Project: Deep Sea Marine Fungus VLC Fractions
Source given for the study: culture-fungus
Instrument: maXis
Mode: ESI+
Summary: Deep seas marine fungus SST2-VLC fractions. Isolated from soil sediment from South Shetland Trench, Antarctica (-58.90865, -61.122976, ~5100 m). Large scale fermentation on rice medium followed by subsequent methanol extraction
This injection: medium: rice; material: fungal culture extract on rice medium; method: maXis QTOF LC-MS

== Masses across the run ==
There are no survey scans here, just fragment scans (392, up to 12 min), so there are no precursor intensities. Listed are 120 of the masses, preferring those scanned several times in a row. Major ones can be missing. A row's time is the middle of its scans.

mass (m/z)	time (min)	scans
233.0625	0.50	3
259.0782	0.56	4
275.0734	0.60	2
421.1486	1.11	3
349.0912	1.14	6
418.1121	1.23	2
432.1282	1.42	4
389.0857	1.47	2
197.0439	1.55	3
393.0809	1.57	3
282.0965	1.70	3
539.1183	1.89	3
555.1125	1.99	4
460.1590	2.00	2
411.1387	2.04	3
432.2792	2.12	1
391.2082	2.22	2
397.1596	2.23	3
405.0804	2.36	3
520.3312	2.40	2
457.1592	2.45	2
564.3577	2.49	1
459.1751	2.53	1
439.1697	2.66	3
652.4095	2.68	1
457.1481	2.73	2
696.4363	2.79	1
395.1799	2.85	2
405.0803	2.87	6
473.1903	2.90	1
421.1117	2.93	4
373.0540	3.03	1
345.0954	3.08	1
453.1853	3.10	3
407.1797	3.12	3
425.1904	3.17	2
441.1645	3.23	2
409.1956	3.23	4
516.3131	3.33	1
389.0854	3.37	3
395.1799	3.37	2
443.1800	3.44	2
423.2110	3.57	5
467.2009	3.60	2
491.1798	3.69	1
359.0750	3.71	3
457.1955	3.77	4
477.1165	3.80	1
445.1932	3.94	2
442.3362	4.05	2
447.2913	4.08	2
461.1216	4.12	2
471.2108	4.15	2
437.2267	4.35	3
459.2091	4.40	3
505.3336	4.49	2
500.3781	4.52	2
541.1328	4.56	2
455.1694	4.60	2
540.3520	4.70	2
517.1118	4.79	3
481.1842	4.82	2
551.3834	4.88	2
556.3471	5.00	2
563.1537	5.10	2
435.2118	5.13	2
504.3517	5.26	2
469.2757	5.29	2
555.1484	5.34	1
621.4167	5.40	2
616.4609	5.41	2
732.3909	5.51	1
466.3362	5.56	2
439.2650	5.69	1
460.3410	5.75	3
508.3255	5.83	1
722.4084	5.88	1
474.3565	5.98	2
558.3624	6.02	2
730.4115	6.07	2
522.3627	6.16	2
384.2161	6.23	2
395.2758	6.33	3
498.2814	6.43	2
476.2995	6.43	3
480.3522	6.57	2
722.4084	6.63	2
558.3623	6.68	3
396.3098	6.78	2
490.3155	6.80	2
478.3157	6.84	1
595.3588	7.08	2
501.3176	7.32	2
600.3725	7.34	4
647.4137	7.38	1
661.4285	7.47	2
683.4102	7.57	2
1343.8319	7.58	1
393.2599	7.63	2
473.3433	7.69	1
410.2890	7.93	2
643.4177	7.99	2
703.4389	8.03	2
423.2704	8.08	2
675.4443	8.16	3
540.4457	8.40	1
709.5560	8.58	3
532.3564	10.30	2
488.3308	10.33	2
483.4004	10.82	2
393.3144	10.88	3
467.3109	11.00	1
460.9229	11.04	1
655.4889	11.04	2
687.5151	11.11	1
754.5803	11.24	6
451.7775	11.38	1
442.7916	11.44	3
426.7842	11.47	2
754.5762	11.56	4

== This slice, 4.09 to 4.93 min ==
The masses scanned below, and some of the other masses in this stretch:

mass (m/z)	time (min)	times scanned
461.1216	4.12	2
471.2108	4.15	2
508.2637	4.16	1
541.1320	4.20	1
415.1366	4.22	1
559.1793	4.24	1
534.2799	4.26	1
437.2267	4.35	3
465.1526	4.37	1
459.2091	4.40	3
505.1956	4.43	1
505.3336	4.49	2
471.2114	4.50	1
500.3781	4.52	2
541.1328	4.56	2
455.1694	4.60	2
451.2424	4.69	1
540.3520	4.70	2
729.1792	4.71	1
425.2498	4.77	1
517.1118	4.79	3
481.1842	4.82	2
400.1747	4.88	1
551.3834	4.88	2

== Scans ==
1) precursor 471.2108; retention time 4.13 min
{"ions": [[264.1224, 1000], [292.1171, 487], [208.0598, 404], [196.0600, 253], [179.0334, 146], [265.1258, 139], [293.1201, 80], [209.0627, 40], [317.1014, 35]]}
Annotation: Likely formula C25H30N2O7 ([M+H]+, ion C25H31N2O7+). Likely class: Carboxylic acids and derivatives.
Assigned peaks:
196.0600: C9H10NO4+
208.0598: C10H10NO4+
264.1224: C14H18NO4+
292.1171: C15H18NO5+

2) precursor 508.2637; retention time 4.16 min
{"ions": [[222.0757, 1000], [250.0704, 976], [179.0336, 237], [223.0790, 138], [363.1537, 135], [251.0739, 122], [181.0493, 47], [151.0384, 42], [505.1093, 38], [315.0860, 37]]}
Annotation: Tentative composition C25H38N3O8+.
Assigned peaks:
151.0384: C8H7O3+
222.0757: C11H12NO4+
250.0704: C12H12NO5+
363.1537: C18H23N2O6+

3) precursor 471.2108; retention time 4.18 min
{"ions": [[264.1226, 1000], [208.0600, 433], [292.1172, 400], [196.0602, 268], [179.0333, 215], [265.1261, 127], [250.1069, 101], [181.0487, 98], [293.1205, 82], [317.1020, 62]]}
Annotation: Likely formula C25H30N2O7 ([M+H]+, ion C25H31N2O7+).
Assigned peaks:
196.0602: C9H10NO4+
208.0600: C10H10NO4+
250.1069: C13H16NO4+
264.1226: C14H18NO4+
292.1172: C15H18NO5+

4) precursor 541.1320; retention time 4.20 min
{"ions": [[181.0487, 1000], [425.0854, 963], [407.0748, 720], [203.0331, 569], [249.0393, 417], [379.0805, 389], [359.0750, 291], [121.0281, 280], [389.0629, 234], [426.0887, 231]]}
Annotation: Tentative composition C27H25O12+.
Assigned peaks:
121.0281: C7H5O2+
203.0331: C11H7O4+
249.0393: C12H9O6+
359.0750: C18H15O8+
379.0805: C21H15O7+
389.0629: C22H13O7+
407.0748: C22H15O8+
425.0854: C22H17O9+

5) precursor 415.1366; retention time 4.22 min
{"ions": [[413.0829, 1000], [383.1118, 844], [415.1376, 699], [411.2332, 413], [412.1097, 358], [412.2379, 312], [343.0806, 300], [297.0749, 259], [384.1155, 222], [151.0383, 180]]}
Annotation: No annotation.

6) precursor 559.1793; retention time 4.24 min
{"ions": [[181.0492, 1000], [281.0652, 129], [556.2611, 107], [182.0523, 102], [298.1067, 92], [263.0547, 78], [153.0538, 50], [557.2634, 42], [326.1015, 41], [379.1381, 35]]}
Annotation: Tentative composition C28H31O12+.
Assigned peaks:
153.0538: C8H9O3+
263.0547: C13H11O6+
281.0652: C13H13O7+

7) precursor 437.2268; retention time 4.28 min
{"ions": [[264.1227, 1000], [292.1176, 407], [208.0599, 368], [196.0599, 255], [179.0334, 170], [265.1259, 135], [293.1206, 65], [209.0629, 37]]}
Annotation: Likely formula C22H32N2O7 ([M+H]+, ion C22H33N2O7+).
Assigned peaks:
196.0599: C9H10NO4+
208.0599: C10H10NO4+
264.1227: C14H18NO4+
292.1176: C15H18NO5+

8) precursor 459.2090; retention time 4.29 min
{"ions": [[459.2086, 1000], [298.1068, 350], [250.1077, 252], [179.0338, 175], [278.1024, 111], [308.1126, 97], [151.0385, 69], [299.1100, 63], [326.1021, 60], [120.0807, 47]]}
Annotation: Elutes with scan 7, and together they fit one molecule, C22H32N2O7, as [M+H]+ there and [M+Na]+ here. The ion is then C22H32N2NaO7+.
Assigned peaks:
120.0807: C8H10N+
151.0385: C8H7O3+
250.1077: C14H15N2NaO+•
308.1126: C15H18NO6+
459.2086: precursor

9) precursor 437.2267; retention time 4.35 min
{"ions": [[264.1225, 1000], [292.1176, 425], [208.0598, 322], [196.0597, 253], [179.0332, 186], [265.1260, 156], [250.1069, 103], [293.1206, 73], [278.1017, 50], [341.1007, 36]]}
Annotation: Likely formula C22H32N2O7 ([M+H]+, ion C22H33N2O7+). Likely class: Carboxylic acids and derivatives.
Assigned peaks:
196.0597: C9H10NO4+
208.0598: C10H10NO4+
250.1069: C13H16NO4+
264.1225: C14H18NO4+
278.1017: C14H16NO5+
292.1176: C15H18NO5+

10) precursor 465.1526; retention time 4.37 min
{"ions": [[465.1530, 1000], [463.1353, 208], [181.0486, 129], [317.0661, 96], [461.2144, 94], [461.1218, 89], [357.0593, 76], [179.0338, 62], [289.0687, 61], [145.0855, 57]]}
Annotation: Low-mass fragments fit 145.0855 C7H13O3+.

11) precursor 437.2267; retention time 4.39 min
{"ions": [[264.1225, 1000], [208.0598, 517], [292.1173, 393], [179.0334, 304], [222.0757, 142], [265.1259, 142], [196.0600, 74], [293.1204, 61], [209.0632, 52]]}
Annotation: Likely formula C22H32N2O7 ([M+H]+, ion C22H33N2O7+).
Assigned peaks:
196.0600: C9H10NO4+
208.0598: C10H10NO4+
222.0757: C11H12NO4+
264.1225: C14H18NO4+
292.1173: C15H18NO5+

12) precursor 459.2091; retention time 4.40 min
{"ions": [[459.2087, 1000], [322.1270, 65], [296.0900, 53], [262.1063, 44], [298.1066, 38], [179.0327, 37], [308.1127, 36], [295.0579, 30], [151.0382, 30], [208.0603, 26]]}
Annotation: Elutes with scan 7, and the two masses fit one molecule, C22H32N2O7, as [M+H]+ there and [M+Na]+ here. That would make the ion C22H32N2NaO7+.
Assigned peaks:
151.0382: C8H7O3+
208.0603: C10H10NO4+
262.1063: C14H16NO4+
308.1127: C15H18NO6+
322.1270: C16H20NO6+
459.2087: precursor

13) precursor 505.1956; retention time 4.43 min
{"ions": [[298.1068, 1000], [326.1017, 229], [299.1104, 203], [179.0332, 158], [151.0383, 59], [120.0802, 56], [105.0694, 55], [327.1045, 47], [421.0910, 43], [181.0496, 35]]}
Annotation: Likely formula C28H28N2O7 ([M+H]+, ion C28H29N2O7+). Likely class: Carboxylic acids and derivatives.
Assigned peaks:
105.0694: C8H9+
120.0802: C8H10N+
151.0383: C8H7O3+
298.1068: C17H16NO4+
326.1017: C18H16NO5+
Candidates for C28H28N2O7 [M+H]+, with the chance of each:
COC(=O)C(Cc1ccccc1)NC(=O)C(Cc1ccccc1)N1Cc2c(O)c(O)c(O)c(C)c2C1=O (in silico) 0.12
COC(=O)C(Cc1ccccc1)NC(=O)C(Cc1ccccc1)N1Cc2c(C)c(O)c(O)c(O)c2C1=O (in silico) 0.07
none of these 0.81

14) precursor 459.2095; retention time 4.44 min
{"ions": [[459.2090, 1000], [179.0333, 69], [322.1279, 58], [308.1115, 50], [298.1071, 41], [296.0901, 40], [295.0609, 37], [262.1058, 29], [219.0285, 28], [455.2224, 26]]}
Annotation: Elutes with scan 7, and together they fit one molecule, C22H32N2O7, as [M+H]+ there and [M+Na]+ here. Going by this scan only: No confident match or formula.

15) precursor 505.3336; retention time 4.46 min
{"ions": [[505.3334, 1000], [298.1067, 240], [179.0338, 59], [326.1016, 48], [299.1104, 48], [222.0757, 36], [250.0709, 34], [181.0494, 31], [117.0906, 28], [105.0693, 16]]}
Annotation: The ion is C24H50NaO9+. This ion alone may not settle the call.

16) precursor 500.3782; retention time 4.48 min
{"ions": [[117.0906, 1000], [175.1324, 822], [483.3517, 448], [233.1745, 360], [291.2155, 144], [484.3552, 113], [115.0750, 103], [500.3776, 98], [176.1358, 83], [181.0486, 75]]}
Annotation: [M+NH4]+ of C24H50O9; probably PPG (8), CC(O)COC(C)COC(C)COC(C)COC(C)COC(C)COC(C)COC(C)CO or a near isomer.
Assigned peaks:
115.0750: C6H11O2+
117.0906: C6H13O2+
175.1324: C9H19O3+
233.1745: C12H25O4+
483.3517: C24H51O9+ loss of NH3
500.3776: precursor
Candidates for C24H50O9 [M+NH4]+, with the chance of each:
PPG (8), CC(O)COC(C)COC(C)COC(C)COC(C)COC(C)COC(C)COC(C)CO 0.44
CC(O)COC(C)COC(C)COC(C)COCC(C)OCC(C)OCC(C)OCC(C)O 0.08
OCCCOCCCOCCCOCCCOCCCOCCCOCCCOCCCO 0.04
none of these 0.44

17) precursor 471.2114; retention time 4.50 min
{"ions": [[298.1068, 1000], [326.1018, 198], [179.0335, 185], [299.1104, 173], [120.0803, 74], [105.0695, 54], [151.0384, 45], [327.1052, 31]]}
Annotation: Likely formula C25H30N2O7 ([M+H]+, ion C25H31N2O7+).
Assigned peaks:
105.0695: C8H9+
120.0803: C8H10N+
151.0384: C8H7O3+
298.1068: C17H16NO4+
326.1018: C18H16NO5+
Candidates for C25H30N2O7 [M+H]+, with the chance of each:
COC(=O)C(CC(C)C)NC(=O)C(Cc1ccccc1)N1Cc2c(O)c(O)c(O)c(C)c2C1=O (in silico) 0.11
COC(=O)C(CC(C)C)NC(=O)C(Cc1ccccc1)N1Cc2c(C)c(O)c(O)c(O)c2C1=O (in silico) 0.05
none of these 0.84

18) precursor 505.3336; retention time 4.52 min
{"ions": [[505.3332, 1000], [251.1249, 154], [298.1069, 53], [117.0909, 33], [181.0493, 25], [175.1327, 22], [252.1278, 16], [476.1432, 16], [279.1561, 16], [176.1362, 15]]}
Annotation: Appears at about the same time as scan 16, and the two masses fit one molecule, C24H50O9, as [M+NH4]+ there and [M+Na]+ here. [M+Na]+ of C24H50O9; a weak lead is PPG (8), CC(O)COC(C)COC(C)COC(C)COC(C)COC(C)COC(C)COC(C)CO or something close to it.
Assigned peaks:
117.0909: C6H13O2+
175.1327: C9H19O3+
505.3332: precursor
Candidates for C24H50O9 [M+Na]+, with the chance of each:
PPG (8), CC(O)COC(C)COC(C)COC(C)COC(C)COC(C)COC(C)COC(C)CO 0.43
none of these 0.57

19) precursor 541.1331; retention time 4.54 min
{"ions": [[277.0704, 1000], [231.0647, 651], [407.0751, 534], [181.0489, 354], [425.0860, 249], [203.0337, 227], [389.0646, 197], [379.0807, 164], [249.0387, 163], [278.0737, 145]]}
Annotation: Likely formula C27H24O12 ([M+H]+, ion C27H25O12+).
Assigned peaks:
203.0337: C11H7O4+
231.0647: C13H11O4+
249.0387: C12H9O6+
277.0704: C14H13O6+
379.0807: C21H15O7+
389.0646: C22H13O7+
407.0751: C22H15O8+
425.0860: C22H17O9+

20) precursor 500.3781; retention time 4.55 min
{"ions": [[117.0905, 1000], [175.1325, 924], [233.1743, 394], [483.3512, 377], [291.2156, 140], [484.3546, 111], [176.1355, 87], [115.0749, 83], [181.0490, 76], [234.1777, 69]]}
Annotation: [M+NH4]+ of C24H50O9; probably PPG (8), CC(O)COC(C)COC(C)COC(C)COC(C)COC(C)COC(C)COC(C)CO or a near isomer.
Assigned peaks:
115.0749: C6H11O2+
117.0905: C6H13O2+
175.1325: C9H19O3+
233.1743: C12H25O4+
483.3512: C24H51O9+ loss of NH3
Candidates for C24H50O9 [M+NH4]+, with the chance of each:
PPG (8), CC(O)COC(C)COC(C)COC(C)COC(C)COC(C)COC(C)COC(C)CO 0.44
CC(O)COC(C)COC(C)COC(C)COCC(C)OCC(C)OCC(C)OCC(C)O 0.08
OCCCOCCCOCCCOCCCOCCCOCCCOCCCOCCCO 0.04
none of these 0.44

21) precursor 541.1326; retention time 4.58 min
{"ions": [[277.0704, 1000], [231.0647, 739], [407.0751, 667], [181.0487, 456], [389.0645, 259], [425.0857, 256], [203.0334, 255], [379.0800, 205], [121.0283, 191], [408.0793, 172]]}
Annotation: Likely formula C27H24O12 ([M+H]+, ion C27H25O12+).
Assigned peaks:
121.0283: C7H5O2+
203.0334: C11H7O4+
231.0647: C13H11O4+
277.0704: C14H13O6+
379.0800: C21H15O7+
389.0645: C22H13O7+
407.0751: C22H15O8+
425.0857: C22H17O9+

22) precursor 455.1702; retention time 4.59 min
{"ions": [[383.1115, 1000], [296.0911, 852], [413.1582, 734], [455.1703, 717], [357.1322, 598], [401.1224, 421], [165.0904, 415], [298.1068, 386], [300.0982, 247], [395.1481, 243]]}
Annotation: Candidate ion formulas, none certain: C26H23N4O4+, score 0.40. Neutral losses: C2H4O2 to 395.1481. Low-mass fragments fit 165.0904 C10H13O2+.

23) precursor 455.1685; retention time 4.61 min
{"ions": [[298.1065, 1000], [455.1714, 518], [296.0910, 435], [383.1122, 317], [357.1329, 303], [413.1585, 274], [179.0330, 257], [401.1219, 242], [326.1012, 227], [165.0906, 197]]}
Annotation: Neutral losses: C2H2O to 413.1585. Low-mass fragments fit 165.0906 C10H13O2+.

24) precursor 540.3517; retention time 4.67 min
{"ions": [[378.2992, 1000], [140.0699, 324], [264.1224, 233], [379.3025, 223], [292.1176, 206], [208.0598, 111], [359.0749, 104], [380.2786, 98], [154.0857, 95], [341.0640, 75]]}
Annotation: Candidate ion formulas, none certain: C29H50NO8+, score 0.56. If C29H50NO8+: peaks explained: 380.2786 C22H38NO4+, 378.2992 C23H40NO3+, 292.1176 C15H18NO5+, 264.1224 C14H18NO4+, 208.0598 C10H10NO4+, 154.0857 C8H12NO2+, 140.0699 C7H10NO2+. Neutral losses: C6H10O5 to 378.2992.

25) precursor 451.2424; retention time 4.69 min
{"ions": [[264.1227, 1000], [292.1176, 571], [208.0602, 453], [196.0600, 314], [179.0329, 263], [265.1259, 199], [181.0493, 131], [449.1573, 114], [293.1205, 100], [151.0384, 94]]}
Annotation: Tentative composition C23H35N2O7+.
Assigned peaks:
151.0384: C8H7O3+
196.0600: C9H10NO4+
208.0602: C10H10NO4+
264.1227: C14H18NO4+
292.1176: C15H18NO5+

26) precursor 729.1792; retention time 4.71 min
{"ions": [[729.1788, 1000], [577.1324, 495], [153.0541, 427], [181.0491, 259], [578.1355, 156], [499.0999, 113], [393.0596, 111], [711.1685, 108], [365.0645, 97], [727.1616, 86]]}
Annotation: Candidate ion formulas, none certain: C38H33O15+, score 0.84. If right, neutral C38H32O15, [M+H]+. If C38H33O15+: peaks explained: 711.1685 C38H31O14+, 577.1324 C30H25O12+, 499.0999 C28H19O9+, 393.0596 C21H13O8+, 365.0645 C20H13O7+, 153.0541 C8H9O3+. Neutral losses: H2O to 711.1685.

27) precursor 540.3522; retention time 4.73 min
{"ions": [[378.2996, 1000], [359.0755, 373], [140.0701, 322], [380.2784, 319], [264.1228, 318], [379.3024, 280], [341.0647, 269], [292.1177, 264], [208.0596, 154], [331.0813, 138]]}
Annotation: Neutral losses: C6H10O5 to 378.2996. Low-mass fragments fit 140.0701 C7H10NO2+.

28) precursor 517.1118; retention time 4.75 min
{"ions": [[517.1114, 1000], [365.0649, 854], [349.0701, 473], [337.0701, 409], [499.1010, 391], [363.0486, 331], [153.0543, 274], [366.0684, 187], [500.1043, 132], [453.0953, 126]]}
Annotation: Tentative composition C28H21O10+.
Assigned peaks:
153.0543: C8H9O3+
337.0701: C19H13O6+
349.0701: C20H13O6+
363.0486: C20H11O7+
365.0649: C20H13O7+
453.0953: C27H17O7+ loss of CH2O2 + H2O
499.1010: C28H19O9+ loss of H2O
517.1114: precursor

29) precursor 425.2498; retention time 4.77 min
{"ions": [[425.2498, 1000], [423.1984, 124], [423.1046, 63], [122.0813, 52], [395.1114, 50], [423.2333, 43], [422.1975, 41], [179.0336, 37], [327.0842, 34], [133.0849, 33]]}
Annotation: Low-mass fragments fit 133.0849 C6H13O3+. Commonly read as 133.0849 (polyethylene glycol unit), though other structures fit.

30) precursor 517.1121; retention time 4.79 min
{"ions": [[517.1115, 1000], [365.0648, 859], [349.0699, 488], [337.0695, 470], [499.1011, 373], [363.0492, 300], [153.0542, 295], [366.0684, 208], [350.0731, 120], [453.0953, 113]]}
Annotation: Tentative composition C28H21O10+.
Assigned peaks:
153.0542: C8H9O3+
337.0695: C19H13O6+
349.0699: C20H13O6+
363.0492: C20H11O7+
365.0648: C20H13O7+
453.0953: C27H17O7+ loss of CH2O2 + H2O
499.1011: C28H19O9+ loss of H2O
517.1115: precursor

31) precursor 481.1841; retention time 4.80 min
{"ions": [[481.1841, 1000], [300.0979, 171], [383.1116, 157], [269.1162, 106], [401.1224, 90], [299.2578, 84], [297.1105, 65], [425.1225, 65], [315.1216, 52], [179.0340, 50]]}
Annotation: Neutral losses: C4H8 to 425.1225.

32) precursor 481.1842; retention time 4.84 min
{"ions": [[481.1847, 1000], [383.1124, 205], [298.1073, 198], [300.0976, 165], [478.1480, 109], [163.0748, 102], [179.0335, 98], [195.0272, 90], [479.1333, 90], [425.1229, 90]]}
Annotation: Neutral losses: C4H8 to 425.1229.

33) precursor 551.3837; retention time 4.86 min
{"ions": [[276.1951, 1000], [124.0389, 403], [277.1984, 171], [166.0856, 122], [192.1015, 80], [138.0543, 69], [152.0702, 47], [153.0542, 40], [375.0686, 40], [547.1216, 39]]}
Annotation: Tentative composition C34H51N2O4+.
Assigned peaks:
124.0389: C6H6NO2+
138.0543: C7H8NO2+
152.0702: C8H10NO2+
153.0542: C8H9O3+
166.0856: C9H12NO2+
192.1015: C11H14NO2+
276.1951: C17H26NO2+

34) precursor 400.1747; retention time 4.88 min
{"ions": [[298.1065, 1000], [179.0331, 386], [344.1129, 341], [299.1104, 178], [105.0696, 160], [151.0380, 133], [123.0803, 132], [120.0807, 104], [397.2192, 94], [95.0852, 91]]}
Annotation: Tentative composition C22H26NO6+.
Assigned peaks:
95.0852: C7H11+
105.0696: C8H9+
120.0807: C8H10N+
123.0803: C8H11O+
151.0380: C8H7O3+
298.1065: C17H16NO4+

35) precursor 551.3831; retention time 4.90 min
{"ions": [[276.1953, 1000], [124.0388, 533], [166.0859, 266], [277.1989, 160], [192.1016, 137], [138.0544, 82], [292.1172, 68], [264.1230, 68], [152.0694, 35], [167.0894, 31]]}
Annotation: Tentative composition C34H51N2O4+.
Assigned peaks:
124.0388: C6H6NO2+
138.0544: C7H8NO2+
166.0859: C9H12NO2+
192.1016: C11H14NO2+
264.1230: C14H18NO4+
276.1953: C17H26NO2+

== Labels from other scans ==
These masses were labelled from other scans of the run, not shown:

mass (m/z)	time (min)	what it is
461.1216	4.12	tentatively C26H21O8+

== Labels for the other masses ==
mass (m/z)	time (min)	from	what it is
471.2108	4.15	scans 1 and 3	probably C25H30N2O7 [M+H]+
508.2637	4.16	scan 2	tentatively C25H38N3O8+
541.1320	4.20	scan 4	tentatively C27H25O12+
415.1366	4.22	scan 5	unknown
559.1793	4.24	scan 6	tentatively C28H31O12+
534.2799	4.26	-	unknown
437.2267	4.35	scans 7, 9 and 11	probably C22H32N2O7 [M+H]+
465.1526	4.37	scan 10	unknown
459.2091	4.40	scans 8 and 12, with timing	probably [M+Na]+ of the molecule that gives 437.2267 (C22H32N2O7)
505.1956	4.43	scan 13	probably C28H28N2O7 [M+H]+
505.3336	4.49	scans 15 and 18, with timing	probably [M+Na]+ of the molecule that gives 500.3781 (likely PPG (8) or an isomer), usually a lab contaminant
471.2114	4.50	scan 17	probably C25H30N2O7 [M+H]+
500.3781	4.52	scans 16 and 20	likely PPG (8) or an isomer, C24H50O9 [M+NH4]+, usually a lab contaminant
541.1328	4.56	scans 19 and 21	probably C27H24O12 [M+H]+
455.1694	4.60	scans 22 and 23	unknown
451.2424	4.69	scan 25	tentatively C23H35N2O7+
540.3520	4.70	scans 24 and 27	unknown
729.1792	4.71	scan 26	unknown
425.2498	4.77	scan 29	unknown
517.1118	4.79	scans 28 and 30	tentatively C28H21O10+
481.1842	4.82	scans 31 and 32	unknown
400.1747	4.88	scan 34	tentatively C22H26NO6+
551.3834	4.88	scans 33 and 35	tentatively C34H51N2O4+

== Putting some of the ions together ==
- At 4.35 min, 2 masses probably come from one molecule, C22H32N2O7: 437.2267 [M+H]+ and 459.2091 [M+Na]+.
- At 4.52 min, 2 masses probably come from one molecule, likely PPG (8) or an isomer (C24H50O9), usually a lab contaminant: 500.3781 [M+NH4]+ and 505.3336 [M+Na]+.